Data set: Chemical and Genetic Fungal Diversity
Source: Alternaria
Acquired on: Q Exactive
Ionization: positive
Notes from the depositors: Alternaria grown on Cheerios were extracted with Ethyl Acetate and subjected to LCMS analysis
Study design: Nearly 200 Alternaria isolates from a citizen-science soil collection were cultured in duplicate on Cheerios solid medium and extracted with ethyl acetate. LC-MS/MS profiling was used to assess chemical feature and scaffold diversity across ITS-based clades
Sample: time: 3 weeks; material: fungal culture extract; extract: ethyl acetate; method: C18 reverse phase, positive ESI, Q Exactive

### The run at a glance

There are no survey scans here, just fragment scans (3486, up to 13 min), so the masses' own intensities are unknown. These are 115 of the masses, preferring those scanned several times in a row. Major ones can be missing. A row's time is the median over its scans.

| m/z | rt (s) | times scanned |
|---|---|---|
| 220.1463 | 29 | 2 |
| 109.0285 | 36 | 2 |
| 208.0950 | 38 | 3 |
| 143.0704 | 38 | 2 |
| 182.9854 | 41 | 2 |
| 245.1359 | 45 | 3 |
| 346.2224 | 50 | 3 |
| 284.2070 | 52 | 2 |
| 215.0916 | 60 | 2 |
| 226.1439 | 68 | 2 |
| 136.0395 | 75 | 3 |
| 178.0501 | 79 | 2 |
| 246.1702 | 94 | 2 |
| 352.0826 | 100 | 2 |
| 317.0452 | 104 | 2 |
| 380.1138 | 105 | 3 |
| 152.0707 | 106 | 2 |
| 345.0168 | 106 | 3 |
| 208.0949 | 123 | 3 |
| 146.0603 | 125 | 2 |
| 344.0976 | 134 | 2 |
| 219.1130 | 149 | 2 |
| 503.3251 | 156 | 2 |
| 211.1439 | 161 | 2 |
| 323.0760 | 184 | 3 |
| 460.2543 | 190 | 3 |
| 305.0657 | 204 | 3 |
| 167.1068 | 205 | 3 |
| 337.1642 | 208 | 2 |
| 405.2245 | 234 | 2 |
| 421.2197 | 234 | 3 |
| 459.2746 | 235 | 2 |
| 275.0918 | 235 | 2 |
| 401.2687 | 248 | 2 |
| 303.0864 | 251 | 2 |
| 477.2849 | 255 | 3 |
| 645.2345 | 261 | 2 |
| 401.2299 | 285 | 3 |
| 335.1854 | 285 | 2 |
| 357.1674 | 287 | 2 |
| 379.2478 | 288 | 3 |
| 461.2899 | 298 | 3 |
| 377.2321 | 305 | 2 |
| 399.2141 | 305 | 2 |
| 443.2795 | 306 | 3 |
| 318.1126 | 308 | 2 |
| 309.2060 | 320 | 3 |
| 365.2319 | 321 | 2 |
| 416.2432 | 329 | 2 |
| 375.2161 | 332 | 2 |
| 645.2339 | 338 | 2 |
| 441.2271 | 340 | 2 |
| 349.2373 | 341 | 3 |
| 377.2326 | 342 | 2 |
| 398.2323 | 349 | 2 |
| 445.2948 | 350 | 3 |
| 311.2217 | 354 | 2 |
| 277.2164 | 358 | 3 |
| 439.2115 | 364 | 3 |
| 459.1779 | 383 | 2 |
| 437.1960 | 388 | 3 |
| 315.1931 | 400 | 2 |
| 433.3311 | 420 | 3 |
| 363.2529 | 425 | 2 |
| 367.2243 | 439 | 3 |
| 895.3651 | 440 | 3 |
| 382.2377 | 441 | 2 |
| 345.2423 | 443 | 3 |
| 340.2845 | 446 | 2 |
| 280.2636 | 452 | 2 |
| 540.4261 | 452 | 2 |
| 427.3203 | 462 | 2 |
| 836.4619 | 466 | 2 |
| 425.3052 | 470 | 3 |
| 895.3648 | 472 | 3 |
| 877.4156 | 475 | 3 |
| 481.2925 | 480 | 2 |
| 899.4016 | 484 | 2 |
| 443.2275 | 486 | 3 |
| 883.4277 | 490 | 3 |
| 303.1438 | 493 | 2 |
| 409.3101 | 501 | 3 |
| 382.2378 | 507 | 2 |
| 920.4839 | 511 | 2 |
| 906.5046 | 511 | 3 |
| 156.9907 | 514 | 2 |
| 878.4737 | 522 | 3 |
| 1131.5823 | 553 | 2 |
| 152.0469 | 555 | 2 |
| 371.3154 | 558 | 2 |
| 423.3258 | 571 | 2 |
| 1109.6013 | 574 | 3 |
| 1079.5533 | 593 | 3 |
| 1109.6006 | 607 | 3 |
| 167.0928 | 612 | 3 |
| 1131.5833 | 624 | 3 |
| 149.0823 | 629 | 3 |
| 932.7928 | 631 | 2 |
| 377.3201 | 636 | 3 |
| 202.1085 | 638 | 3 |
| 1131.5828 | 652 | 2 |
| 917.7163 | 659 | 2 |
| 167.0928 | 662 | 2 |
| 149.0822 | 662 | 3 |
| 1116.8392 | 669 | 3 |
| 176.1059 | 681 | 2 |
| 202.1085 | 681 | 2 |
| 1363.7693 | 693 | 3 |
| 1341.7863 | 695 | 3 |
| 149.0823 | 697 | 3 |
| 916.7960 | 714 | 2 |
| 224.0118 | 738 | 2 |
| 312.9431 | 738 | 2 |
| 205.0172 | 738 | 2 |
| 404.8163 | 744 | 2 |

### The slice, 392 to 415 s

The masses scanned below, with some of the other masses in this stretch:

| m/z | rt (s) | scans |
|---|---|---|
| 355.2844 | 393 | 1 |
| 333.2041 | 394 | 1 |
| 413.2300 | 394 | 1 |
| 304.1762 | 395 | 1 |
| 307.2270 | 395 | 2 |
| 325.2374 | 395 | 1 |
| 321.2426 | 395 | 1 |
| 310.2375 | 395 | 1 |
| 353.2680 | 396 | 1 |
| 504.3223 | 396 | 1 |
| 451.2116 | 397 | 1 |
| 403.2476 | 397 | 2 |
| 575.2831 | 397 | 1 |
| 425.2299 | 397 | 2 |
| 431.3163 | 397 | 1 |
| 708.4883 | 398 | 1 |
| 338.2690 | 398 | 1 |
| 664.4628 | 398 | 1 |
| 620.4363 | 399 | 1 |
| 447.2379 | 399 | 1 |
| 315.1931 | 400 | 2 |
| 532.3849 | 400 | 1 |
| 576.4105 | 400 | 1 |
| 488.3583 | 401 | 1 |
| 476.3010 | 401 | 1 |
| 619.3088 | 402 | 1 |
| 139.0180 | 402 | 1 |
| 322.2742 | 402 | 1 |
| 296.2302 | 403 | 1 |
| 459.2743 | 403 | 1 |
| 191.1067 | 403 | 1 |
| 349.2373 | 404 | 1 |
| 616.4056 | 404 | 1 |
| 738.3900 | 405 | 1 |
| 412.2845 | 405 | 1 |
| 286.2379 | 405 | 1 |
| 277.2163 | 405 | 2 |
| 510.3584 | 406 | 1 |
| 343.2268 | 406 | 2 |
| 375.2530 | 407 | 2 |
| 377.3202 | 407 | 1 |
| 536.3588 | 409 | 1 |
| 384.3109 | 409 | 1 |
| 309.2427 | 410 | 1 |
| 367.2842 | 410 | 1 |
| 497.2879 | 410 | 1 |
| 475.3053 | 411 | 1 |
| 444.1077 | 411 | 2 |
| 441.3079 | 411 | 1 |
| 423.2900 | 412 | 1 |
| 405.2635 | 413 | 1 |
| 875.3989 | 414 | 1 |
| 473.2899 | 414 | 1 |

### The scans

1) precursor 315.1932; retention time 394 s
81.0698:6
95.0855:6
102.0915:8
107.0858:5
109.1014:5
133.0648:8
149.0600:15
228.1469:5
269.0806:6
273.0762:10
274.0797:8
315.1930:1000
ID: Ion formula probably C18H28NaO3+. This scan alone may not settle the call. Estimated probability 0.80.
Annotated peaks: 81.0698 C6H9+; 95.0855 C7H11+; 107.0858 C8H11+; 109.1014 C8H13+; 133.0648 C9H9O+; 149.0600 C9H9O2+; 315.1930 C18H28NaO3+ (precursor)

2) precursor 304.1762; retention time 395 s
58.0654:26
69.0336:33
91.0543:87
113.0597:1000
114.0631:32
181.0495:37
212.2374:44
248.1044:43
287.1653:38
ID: Tentatively C=C(C)C(=O)OCCOCCOCCOC(=O)C(=C)C or a related isomer (C14H22O6, [M+NH4]+). Estimated probability 0.52. Class: Carboxylic acids and derivatives.
Structure candidates for C14H22O6 [M+NH4]+, most likely first: C=C(C)C(=O)OCCOCCOCCOC(=O)C(=C)C: 43%; something else: 57%
Annotated peaks: 91.0543 C7H7+; 113.0597 C6H9O2+

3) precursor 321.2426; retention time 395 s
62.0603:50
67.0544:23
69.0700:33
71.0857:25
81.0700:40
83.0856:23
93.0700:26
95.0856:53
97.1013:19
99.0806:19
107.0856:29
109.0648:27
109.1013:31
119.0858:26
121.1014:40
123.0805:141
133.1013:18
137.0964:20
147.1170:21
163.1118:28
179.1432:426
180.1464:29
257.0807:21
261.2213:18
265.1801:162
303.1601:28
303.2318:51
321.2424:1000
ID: Tentatively the lipid FA 20:4;O (C20H32O3, [M+H]+). Estimated probability 0.52.
Annotated peaks: 67.0544 C5H7+; 69.0700 C5H9+; 71.0857 C5H11+; 81.0700 C6H9+; 83.0856 C6H11+; 93.0700 C7H9+; 95.0856 C7H11+; 97.1013 C7H13+; 99.0806 C6H11O+; 107.0856 C8H11+; 109.0648 C7H9O+; 109.1013 C8H13+; 119.0858 C9H11+; 121.1014 C9H13+; 123.0805 C8H11O+; 133.1013 C10H13+; 137.0964 C9H13O+; 147.1170 C11H15+; 163.1118 C11H15O+; 179.1432 C12H19O+; 261.2213 C18H29O+ (C2H4O2 lost); 265.1801 C16H25O3+ (C4H8 lost); 303.2318 C20H31O2+ (H2O lost); 321.2424 C20H33O3+ (precursor)

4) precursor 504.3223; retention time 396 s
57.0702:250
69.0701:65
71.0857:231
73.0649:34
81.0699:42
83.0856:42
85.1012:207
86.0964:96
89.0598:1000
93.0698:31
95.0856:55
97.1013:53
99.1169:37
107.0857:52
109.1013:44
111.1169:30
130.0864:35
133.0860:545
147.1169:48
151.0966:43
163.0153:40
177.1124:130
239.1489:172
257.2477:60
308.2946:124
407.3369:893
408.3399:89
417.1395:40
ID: Ion formula probably C22H50NO9S+. Estimated probability 0.54.
Structure candidates for C22H46O9S [M+NH4]+, most likely first: C12-alkyl-5-ethoxy-sulfate, CCCCCCCCCCCCOCCOCCOCCOCCOCCOS(=O)(=O)O: 35%; something else: 65%
Annotated peaks: 57.0702 C4H9+; 69.0701 C5H9+; 71.0857 C5H11+; 81.0699 C6H9+; 83.0856 C6H11+; 85.1012 C6H13+; 89.0598 C4H9O2+; 95.0856 C7H11+; 97.1013 C7H13+; 107.0857 C8H11+; 109.1013 C8H13+; 133.0860 C6H13O3+; 147.1169 C11H15+; 151.0966 C6H15O4+; 177.1124 C8H17O4+; 239.1489 C10H23O6+; 257.2477 C16H33O2+; 308.2946 C20H38NO+; 407.3369 C22H47O6+ (H3NO3S lost)

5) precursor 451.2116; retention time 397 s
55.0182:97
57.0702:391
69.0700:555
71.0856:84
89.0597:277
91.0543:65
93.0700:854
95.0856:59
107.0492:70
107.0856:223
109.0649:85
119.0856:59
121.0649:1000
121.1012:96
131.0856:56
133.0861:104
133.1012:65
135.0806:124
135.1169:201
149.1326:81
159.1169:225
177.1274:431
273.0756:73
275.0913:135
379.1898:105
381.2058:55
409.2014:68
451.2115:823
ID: Composition C27H31O6+; not identified further. Estimated probability 0.93.
Annotated peaks: 55.0182 C3H3O+; 57.0702 C4H9+; 69.0700 C5H9+; 71.0856 C5H11+; 91.0543 C7H7+; 93.0700 C7H9+; 95.0856 C7H11+; 107.0492 C7H7O+; 107.0856 C8H11+; 109.0649 C7H9O+; 119.0856 C9H11+; 121.0649 C8H9O+; 121.1012 C9H13+; 131.0856 C10H11+; 133.1012 C10H13+; 135.0806 C9H11O+; 135.1169 C10H15+; 149.1326 C11H17+; 159.1169 C12H15+; 177.1274 C12H17O+; 273.0756 C15H13O5+; 275.0913 C15H15O5+; 379.1898 C24H27O4+ (C3H4O2 lost); 381.2058 C24H29O4+ (C3H2O2 lost); 409.2014 C25H29O5+ (C2H2O lost); 451.2115 C27H31O6+ (precursor)

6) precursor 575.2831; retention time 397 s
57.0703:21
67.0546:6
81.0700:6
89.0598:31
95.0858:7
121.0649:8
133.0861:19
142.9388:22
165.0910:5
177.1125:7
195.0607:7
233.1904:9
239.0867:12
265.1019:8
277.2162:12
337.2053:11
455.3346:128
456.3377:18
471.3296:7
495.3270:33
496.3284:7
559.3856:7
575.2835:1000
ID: Neutral losses: SO3 to 495.3270. Small ions: 133.0861 C6H13O3+, 121.0649 C8H9O+, 95.0858 C7H11+, 89.0598 C4H9O2+, 81.0700 C6H9+, 57.0703 C4H9+. Commonly read as 133.0861 (polyethylene glycol unit), 89.0598 (polyethylene glycol unit), though other structures fit.

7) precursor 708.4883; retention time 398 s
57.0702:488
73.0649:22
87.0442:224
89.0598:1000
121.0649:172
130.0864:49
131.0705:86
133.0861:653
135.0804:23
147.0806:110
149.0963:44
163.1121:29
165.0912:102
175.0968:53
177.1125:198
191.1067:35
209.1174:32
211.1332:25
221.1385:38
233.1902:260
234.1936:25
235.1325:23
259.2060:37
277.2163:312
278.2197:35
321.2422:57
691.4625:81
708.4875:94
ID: [M+NH4]+ of C36H66O12, probably Octoxynol-11, CC(C)(C)CC(C)(C)c1ccc(OCCOCCOCCOCCOCCOCCOCCOCCOCCOCCOCCO)cc1. Estimated probability 0.75. Class: Benzene and substituted derivatives.
Structure candidates for C36H66O12 [M+NH4]+, most likely first: Octoxynol-11, CC(C)(C)CC(C)(C)c1ccc(OCCOCCOCCOCCOCCOCCOCCOCCOCCOCCOCCO)cc1: 75%; CCCCCCCCc1ccc(OCCOCCOCCOCCOCCOCCOCCOCCOCCOCCOCCO)cc1: 3%; something else: 22%
Annotated peaks: 57.0702 C4H9+; 87.0442 C4H7O2+; 89.0598 C4H9O2+; 121.0649 C8H9O+; 131.0705 C6H11O3+; 133.0861 C6H13O3+; 147.0806 C10H11O+; 149.0963 C10H13O+; 165.0912 C10H13O2+; 175.0968 C8H15O4+; 177.1125 C8H17O4+; 233.1902 C16H25O+; 277.2163 C18H29O2+; 321.2422 C20H33O3+; 691.4625 C36H67O12+ (NH3 lost); 708.4875 C36H70NO12+ (precursor)

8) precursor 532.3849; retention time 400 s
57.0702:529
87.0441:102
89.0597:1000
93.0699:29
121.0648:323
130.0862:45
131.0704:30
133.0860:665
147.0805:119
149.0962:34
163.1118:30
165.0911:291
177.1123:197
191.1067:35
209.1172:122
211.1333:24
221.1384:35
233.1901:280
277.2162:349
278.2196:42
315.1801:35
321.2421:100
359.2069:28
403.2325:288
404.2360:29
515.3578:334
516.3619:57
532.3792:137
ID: [M+NH4]+ of C28H50O8, probably CC(C)(C)CC(C)(C)c1ccc(OCCOCCOCCOCCOCCOCCOCCO)cc1. Estimated probability 0.76. Class: Benzene and substituted derivatives.
Structure candidates for C28H50O8 [M+NH4]+, most likely first: CC(C)(C)CC(C)(C)c1ccc(OCCOCCOCCOCCOCCOCCOCCO)cc1: 76%; something else: 24%
Annotated peaks: 57.0702 C4H9+; 87.0441 C4H7O2+; 121.0648 C8H9O+; 147.0805 C10H11O+; 165.0911 C10H13O2+; 209.1172 C12H17O3+; 233.1901 C16H25O+; 277.2162 C18H29O2+; 403.2325 C20H35O8+; 515.3578 C28H51O8+ (NH3 lost); 532.3792 C28H54NO8+ (precursor)

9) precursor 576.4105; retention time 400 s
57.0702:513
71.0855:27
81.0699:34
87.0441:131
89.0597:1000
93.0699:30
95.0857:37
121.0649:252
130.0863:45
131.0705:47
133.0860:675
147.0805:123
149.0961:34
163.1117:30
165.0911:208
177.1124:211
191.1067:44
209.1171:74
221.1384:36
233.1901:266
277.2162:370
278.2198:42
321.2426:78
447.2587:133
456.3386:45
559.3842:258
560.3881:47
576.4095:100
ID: [M+NH4]+ of C30H54O9; best candidate, uncertain: Anapoe-X-114, CC(C)(C)CC(C)(C)c1ccc(OCCOCCOCCOCCOCCOCCOCCOCCO)cc1. Estimated probability 0.54.
Structure candidates for C30H54O9 [M+NH4]+, most likely first: Anapoe-X-114, CC(C)(C)CC(C)(C)c1ccc(OCCOCCOCCOCCOCCOCCOCCOCCO)cc1: 54%; CCCCCCCCc1ccc(OCCOCCOCCOCCOCCOCCOCCOCCO)cc1: 11%; something else: 35%
Annotated peaks: 57.0702 C4H9+; 87.0441 C4H7O2+; 89.0597 C4H9O2+; 121.0649 C8H9O+; 131.0705 C6H11O3+; 133.0860 C6H13O3+; 147.0805 C10H11O+; 165.0911 C10H13O2+; 177.1124 C8H17O4+; 191.1067 C12H15O2+; 209.1171 C12H17O3+; 233.1901 C16H25O+; 277.2162 C18H29O2+; 447.2587 C22H39O9+; 559.3842 C30H55O9+ (NH3 lost); 576.4095 C30H58NO9+ (precursor)

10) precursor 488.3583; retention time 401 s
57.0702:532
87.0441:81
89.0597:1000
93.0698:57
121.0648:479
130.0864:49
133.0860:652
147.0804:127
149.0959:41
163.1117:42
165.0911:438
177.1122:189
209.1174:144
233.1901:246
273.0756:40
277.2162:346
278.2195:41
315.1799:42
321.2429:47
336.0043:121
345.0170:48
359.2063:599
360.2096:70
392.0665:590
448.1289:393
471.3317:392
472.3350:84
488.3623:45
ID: [M+NH4]+ of C26H46O7, probably CC(C)(C)CC(C)(C)c1ccc(OCCOCCOCCOCCOCCOCCO)cc1. Estimated probability 0.75. Class: Benzene and substituted derivatives.
Structure candidates for C26H46O7 [M+NH4]+, most likely first: CC(C)(C)CC(C)(C)c1ccc(OCCOCCOCCOCCOCCOCCO)cc1: 75%; something else: 25%
Annotated peaks: 57.0702 C4H9+; 87.0441 C4H7O2+; 93.0698 C7H9+; 121.0648 C8H9O+; 147.0804 C10H11O+; 149.0959 C10H13O+; 163.1117 C11H15O+; 165.0911 C10H13O2+; 209.1174 C12H17O3+; 233.1901 C16H25O+; 315.1799 C16H27O6+; 359.2063 C18H31O7+; 471.3317 C26H47O7+ (NH3 lost); 488.3623 C26H50NO7+ (precursor)

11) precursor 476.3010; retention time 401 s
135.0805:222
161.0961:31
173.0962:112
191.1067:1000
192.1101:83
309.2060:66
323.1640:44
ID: [M+NH4]+ of C27H38O6, probably CCCCOCCOCC(O)COc1ccc(C(C)(C)c2ccc(OCC3CO3)cc2)cc1. Estimated probability 0.78. Class: Benzene and substituted derivatives.
Structure candidates for C27H38O6 [M+NH4]+, most likely first: CCCCOCCOCC(O)COc1ccc(C(C)(C)c2ccc(OCC3CO3)cc2)cc1: 78%; something else: 22%
Annotated peaks: 135.0805 C9H11O+; 173.0962 C12H13O+; 191.1067 C12H15O2+; 309.2060 C18H29O4+

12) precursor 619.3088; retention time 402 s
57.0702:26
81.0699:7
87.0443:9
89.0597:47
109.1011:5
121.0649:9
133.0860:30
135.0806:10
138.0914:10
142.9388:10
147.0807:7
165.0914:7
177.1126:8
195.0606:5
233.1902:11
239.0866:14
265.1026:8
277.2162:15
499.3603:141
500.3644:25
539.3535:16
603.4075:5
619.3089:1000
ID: Neutral losses: SO3 to 539.3535. Small ions: 138.0914 C8H12NO+, 135.0806 C9H11O+, 133.0860 C6H13O3+, 121.0649 C8H9O+, 89.0597 C4H9O2+, 87.0443 C4H7O2+, 81.0699 C6H9+, 57.0702 C4H9+. Commonly read as 133.0860 (polyethylene glycol unit), 89.0597 (polyethylene glycol unit), though other structures fit.

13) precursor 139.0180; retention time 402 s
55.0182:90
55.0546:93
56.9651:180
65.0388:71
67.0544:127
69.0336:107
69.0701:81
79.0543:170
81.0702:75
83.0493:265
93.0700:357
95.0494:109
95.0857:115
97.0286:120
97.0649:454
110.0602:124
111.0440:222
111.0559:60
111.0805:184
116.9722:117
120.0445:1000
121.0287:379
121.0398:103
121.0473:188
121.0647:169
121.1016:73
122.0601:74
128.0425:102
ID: Reads as calcium adduct ion (CaC4H7N2O+). This scan alone may not settle the call. Estimated probability 0.77.

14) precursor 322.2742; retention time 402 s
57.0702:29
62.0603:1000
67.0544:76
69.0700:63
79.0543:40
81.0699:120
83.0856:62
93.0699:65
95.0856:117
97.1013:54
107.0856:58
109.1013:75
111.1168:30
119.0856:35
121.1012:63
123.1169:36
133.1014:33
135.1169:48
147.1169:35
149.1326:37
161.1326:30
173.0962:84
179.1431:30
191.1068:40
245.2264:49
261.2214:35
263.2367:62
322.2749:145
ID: Tentatively the lipid NAE 18:3 (C20H35NO2, [M+H]+). Estimated probability 0.96.
Annotated peaks: 62.0603 C2H8NO+; 67.0544 C5H7+; 69.0700 C5H9+; 79.0543 C6H7+; 81.0699 C6H9+; 83.0856 C6H11+; 93.0699 C7H9+; 95.0856 C7H11+; 97.1013 C7H13+; 107.0856 C8H11+; 109.1013 C8H13+; 121.1012 C9H13+; 135.1169 C10H15+; 173.0962 C12H13O+; 245.2264 C18H29+ (C2H7NO2 lost); 263.2367 C18H31O+ (C2H5NO lost); 322.2749 C20H36NO2+ (precursor)

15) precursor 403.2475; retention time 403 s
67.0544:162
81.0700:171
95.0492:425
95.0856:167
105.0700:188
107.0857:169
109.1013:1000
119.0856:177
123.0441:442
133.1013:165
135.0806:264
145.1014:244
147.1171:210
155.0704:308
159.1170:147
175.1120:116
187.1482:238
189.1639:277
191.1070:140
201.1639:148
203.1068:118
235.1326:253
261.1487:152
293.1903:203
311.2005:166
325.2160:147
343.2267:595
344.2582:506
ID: Ion C24H35O5+, likely [M+H]+ of C24H34O5; structure open. Estimated probability 0.79. Class: Prenol lipids.
Annotated peaks: 67.0544 C5H7+; 81.0700 C6H9+; 95.0492 C6H7O+; 95.0856 C7H11+; 105.0700 C8H9+; 107.0857 C8H11+; 109.1013 C8H13+; 119.0856 C9H11+; 123.0441 C7H7O2+; 133.1013 C10H13+; 135.0806 C9H11O+; 145.1014 C11H13+; 147.1171 C11H15+; 155.0704 C8H11O3+; 159.1170 C12H15+; 175.1120 C12H15O+; 187.1482 C14H19+; 189.1639 C14H21+; 191.1070 C12H15O2+; 201.1639 C15H21+; 203.1068 C13H15O2+; 235.1326 C14H19O3+; 261.1487 C16H21O3+; 293.1903 C21H25O+; 311.2005 C21H27O2+ (C3H8O3 lost); 325.2160 C22H29O2+ (C2H6O3 lost); 343.2267 C22H31O3+ (C2H4O2 lost)

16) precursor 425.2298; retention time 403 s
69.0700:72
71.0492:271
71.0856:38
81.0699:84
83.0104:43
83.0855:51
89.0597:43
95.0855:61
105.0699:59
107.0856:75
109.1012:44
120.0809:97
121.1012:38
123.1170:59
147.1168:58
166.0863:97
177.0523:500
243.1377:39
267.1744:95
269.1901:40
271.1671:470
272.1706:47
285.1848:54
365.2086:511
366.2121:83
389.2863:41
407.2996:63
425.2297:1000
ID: Appears at about the same time as scan 15, and together they fit one molecule, C24H34O5, as [M+H]+ there and [M+Na]+ here. Without that clue: Neutral losses: C2H4O2 to 365.2086. Small ions: 147.1168 C11H15+, 123.1170 C9H15+, 121.1012 C9H13+, 120.0809 C8H10N+, 109.1012 C8H13+, 107.0856 C8H11+, 105.0699 C8H9+, 95.0855 C7H11+, 89.0597 C4H9O2+, 83.0855 C6H11+, 81.0699 C6H9+, 71.0856 C5H11+, 71.0492 C4H7O+, 69.0700 C5H9+. Commonly read as 120.0809 (phenylalanine immonium), though other structures fit.

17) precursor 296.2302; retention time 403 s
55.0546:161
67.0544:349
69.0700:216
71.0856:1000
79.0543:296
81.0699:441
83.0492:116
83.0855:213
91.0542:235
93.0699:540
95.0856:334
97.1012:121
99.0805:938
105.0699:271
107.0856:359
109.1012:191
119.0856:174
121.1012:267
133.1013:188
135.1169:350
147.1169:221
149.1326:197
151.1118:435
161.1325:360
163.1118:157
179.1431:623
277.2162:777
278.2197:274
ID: Tentatively the lipid FA 18:3;O (C18H30O3, [M+H]+). The selected precursor is its M+1 isotope peak. Estimated probability 0.52.

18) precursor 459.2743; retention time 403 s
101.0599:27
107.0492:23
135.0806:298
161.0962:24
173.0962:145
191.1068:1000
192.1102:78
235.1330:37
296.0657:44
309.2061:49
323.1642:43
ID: Comes out with scan 11, and together they fit one molecule, C27H38O6, as [M+NH4]+ there and [M+H]+ here. [M+H]+ of C27H38O6, probably CCCCOCCOCC(O)COc1ccc(C(C)(C)c2ccc(OCC3CO3)cc2)cc1. Estimated probability 0.71. Class: Benzene and substituted derivatives.
Structure candidates for C27H38O6 [M+H]+, most likely first: CCCCOCCOCC(O)COc1ccc(C(C)(C)c2ccc(OCC3CO3)cc2)cc1: 71%; something else: 29%
Annotated peaks: 135.0806 C9H11O+; 173.0962 C12H13O+; 191.1068 C12H15O2+; 309.2061 C18H29O4+

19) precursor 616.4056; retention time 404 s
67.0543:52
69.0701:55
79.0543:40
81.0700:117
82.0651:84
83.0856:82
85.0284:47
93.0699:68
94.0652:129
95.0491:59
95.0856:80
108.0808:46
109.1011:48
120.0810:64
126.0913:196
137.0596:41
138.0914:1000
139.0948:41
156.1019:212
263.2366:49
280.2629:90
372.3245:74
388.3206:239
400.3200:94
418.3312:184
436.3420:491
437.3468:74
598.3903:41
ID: Ion C32H58NO10+, likely [M+H]+ of C32H57NO10; structure open. Estimated probability 0.89.
Annotated peaks: 67.0543 C5H7+; 69.0701 C5H9+; 81.0700 C6H9+; 82.0651 C5H8N+; 83.0856 C6H11+; 85.0284 C4H5O2+; 93.0699 C7H9+; 94.0652 C6H8N+; 95.0491 C6H7O+; 95.0856 C7H11+; 108.0808 C7H10N+; 109.1011 C8H13+; 120.0810 C8H10N+; 126.0913 C7H12NO+; 137.0596 C8H9O2+; 138.0914 C8H12NO+; 156.1019 C8H14NO2+; 263.2366 C18H31O+; 280.2629 C18H34NO+; 388.3206 C25H42NO2+; 418.3312 C26H44NO3+; 436.3420 C26H46NO4+

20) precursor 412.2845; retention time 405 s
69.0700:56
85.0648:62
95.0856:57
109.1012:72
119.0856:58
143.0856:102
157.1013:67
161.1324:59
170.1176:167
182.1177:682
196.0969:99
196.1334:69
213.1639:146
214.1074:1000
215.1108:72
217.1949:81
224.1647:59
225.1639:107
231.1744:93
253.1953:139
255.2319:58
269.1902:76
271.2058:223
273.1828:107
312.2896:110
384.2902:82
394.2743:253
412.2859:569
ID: Ion C26H38NO3+, likely [M+H]+ of C26H37NO3; structure open. Estimated probability 0.81. Class: Prenol lipids.
Annotated peaks: 69.0700 C5H9+; 85.0648 C5H9O+; 95.0856 C7H11+; 109.1012 C8H13+; 119.0856 C9H11+; 143.0856 C11H11+; 157.1013 C12H13+; 161.1324 C12H17+; 170.1176 C9H16NO2+; 182.1177 C10H16NO2+; 196.0969 C10H14NO3+; 196.1334 C11H18NO2+; 213.1639 C16H21+; 217.1949 C16H25+; 224.1647 C13H22NO2+; 225.1639 C17H21+; 231.1744 C16H23O+; 253.1953 C19H25+; 255.2319 C16H31O2+; 269.1902 C19H25O+; 271.2058 C19H27O+; 384.2902 C25H38NO2+ (CO lost); 394.2743 C26H36NO2+ (H2O lost); 412.2859 C26H38NO3+ (precursor)

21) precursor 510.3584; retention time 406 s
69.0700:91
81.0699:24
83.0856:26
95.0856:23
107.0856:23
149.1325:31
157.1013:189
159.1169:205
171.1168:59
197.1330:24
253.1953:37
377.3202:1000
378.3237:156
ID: Ion formula probably C32H48NO4+. Estimated probability 0.88.
Annotated peaks: 69.0700 C5H9+; 157.1013 C12H13+; 159.1169 C12H15+; 171.1168 C13H15+; 377.3202 C28H41+

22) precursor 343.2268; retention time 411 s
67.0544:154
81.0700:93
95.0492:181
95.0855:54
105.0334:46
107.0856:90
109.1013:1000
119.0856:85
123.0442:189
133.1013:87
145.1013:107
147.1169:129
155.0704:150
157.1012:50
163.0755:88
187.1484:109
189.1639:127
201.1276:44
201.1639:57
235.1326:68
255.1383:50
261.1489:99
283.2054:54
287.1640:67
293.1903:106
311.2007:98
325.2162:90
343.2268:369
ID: Composition C22H31O3+; not identified further. Estimated probability 1.00. Class: Prenol lipids.
Annotated peaks: 67.0544 C5H7+; 81.0700 C6H9+; 95.0492 C6H7O+; 95.0855 C7H11+; 105.0334 C7H5O+; 107.0856 C8H11+; 109.1013 C8H13+; 119.0856 C9H11+; 123.0442 C7H7O2+; 133.1013 C10H13+; 145.1013 C11H13+; 147.1169 C11H15+; 155.0704 C8H11O3+; 157.1012 C12H13+; 163.0755 C10H11O2+; 187.1484 C14H19+; 189.1639 C14H21+; 201.1276 C14H17O+; 201.1639 C15H21+; 235.1326 C14H19O3+; 255.1383 C17H19O2+ (C5H12O lost); 261.1489 C16H21O3+ (C6H10 lost); 283.2054 C20H27O+ (C2H4O2 lost); 287.1640 C18H23O3+ (C4H8 lost); 293.1903 C21H25O+; 311.2007 C21H27O2+ (CH4O lost); 325.2162 C22H29O2+ (H2O lost); 343.2268 C22H31O3+ (precursor)

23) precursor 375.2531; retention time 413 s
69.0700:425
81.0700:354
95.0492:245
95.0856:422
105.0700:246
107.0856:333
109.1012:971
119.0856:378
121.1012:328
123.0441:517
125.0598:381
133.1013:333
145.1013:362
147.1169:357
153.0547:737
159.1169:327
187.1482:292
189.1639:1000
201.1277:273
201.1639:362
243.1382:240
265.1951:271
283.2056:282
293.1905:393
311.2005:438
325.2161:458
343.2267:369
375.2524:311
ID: Composition C23H35O4+; not identified further. Estimated probability 0.99. Class: Prenol lipids.
Annotated peaks: 69.0700 C5H9+; 81.0700 C6H9+; 95.0492 C6H7O+; 95.0856 C7H11+; 105.0700 C8H9+; 107.0856 C8H11+; 109.1012 C8H13+; 119.0856 C9H11+; 121.1012 C9H13+; 123.0441 C7H7O2+; 125.0598 C7H9O2+; 133.1013 C10H13+; 145.1013 C11H13+; 147.1169 C11H15+; 153.0547 C8H9O3+; 159.1169 C12H15+; 187.1482 C14H19+; 189.1639 C14H21+; 201.1277 C14H17O+; 201.1639 C15H21+; 243.1382 C16H19O2+; 265.1951 C20H25+; 283.2056 C20H27O+ (C3H8O3 lost); 293.1905 C21H25O+; 311.2005 C21H27O2+; 325.2161 C22H29O2+; 343.2267 C22H31O3+ (CH4O lost); 375.2524 C23H35O4+ (precursor)

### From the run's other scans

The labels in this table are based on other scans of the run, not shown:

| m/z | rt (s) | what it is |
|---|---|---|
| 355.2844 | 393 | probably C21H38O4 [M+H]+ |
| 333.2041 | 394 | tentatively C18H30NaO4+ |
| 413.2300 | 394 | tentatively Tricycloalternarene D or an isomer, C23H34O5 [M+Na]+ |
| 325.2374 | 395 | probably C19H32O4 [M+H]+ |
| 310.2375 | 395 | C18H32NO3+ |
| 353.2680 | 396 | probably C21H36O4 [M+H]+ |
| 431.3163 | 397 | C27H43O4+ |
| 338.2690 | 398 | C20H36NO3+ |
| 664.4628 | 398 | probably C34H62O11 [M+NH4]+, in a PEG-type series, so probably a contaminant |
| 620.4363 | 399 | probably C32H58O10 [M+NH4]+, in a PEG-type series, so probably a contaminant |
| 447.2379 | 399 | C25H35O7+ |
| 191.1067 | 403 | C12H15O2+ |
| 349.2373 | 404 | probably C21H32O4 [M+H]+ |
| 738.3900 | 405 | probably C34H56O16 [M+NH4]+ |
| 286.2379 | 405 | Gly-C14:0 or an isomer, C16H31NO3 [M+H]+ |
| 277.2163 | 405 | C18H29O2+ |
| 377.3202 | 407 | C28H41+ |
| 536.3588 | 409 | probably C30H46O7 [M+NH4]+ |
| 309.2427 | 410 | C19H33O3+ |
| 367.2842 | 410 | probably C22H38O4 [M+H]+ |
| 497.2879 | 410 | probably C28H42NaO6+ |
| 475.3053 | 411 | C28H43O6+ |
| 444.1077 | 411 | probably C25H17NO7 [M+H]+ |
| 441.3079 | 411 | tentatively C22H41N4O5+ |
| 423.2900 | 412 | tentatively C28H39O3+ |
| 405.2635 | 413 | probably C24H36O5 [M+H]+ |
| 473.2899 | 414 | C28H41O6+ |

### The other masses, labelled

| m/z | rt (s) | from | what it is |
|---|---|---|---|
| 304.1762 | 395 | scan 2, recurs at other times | tentatively C=C(C)C(=O)OCCOCCOCCOC(=O)C(=C)C or an isomer, C14H22O6 [M+NH4]+, usually a lab contaminant (perhaps background, or a peak's tail) |
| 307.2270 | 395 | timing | probably [M+H-H2O]+ of the molecule that gives 325.2374 (C19H32O4) |
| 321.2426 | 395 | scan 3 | tentatively FA 20:4;O, C20H32O3 [M+H]+ |
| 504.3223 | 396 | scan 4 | tentatively C22H50NO9S+ |
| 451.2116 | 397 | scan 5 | C27H31O6+ |
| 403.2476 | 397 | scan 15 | probably C24H34O5 [M+H]+ |
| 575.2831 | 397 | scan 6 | unknown |
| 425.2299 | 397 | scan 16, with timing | probably [M+Na]+ of the molecule that gives 403.2476 (C24H34O5) |
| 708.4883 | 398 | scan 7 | likely Octoxynol-11, C36H66O12 [M+NH4]+, usually a lab contaminant |
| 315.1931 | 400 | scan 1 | tentatively C18H28NaO3+ |
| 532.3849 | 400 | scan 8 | likely CC(C)(C)CC(C)(C)c1ccc(OCCOCCOCCOCCOCCOCCOCCO)cc1, C28H50O8 [M+NH4]+, usually a lab contaminant |
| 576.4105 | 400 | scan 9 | tentatively Anapoe-X-114, C30H54O9 [M+NH4]+, usually a lab contaminant |
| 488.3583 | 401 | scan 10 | likely CC(C)(C)CC(C)(C)c1ccc(OCCOCCOCCOCCOCCOCCO)cc1, C26H46O7 [M+NH4]+, usually a lab contaminant |
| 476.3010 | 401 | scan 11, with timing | probably [M+NH4]+ of the molecule that gives 459.2743 (C27H38O6), usually a lab contaminant |
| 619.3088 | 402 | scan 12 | unknown |
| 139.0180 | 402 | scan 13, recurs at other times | probably a calcium adduct ion (perhaps background, or a peak's tail) |
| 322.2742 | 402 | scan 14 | tentatively NAE 18:3, C20H35NO2 [M+H]+ |
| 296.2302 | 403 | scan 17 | perhaps an isotope peak of C18H31O3+ |
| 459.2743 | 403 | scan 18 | likely CCCCOCCOCC(O)COc1ccc(C(C)(C)c2ccc(OCC3CO3)cc2)cc1, C27H38O6 [M+H]+, usually a lab contaminant |
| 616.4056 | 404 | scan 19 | probably C32H57NO10 [M+H]+ |
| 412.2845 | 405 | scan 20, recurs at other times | probably C26H37NO3 [M+H]+ (perhaps background, or a peak's tail) |
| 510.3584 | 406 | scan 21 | tentatively C32H48NO4+ |
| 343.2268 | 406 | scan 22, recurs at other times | C22H31O3+ (perhaps background, or a peak's tail) |
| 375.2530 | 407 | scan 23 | C23H35O4+ |
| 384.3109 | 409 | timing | probably [M+NH4]+ of the molecule that gives 367.2842 (C22H38O4) |
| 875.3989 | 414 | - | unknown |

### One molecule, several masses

- At 395 s, 2 masses probably come from one molecule, C19H32O4: 325.2374 [M+H]+ and 307.2270 [M+H-H2O]+.
- At 397 s, 2 masses probably come from one molecule, C24H34O5: 403.2476 [M+H]+ and 425.2299 [M+Na]+.
- At 403 s, 2 masses probably come from one molecule, likely CCCCOCCOCC(O)COc1ccc(C(C)(C)c2ccc(OCC3CO3)cc2)cc1 (C27H38O6), usually a lab contaminant: 459.2743 [M+H]+ and 476.3010 [M+NH4]+.
- At 410 s, 2 masses probably come from one molecule, C22H38O4: 367.2842 [M+H]+ and 384.3109 [M+NH4]+.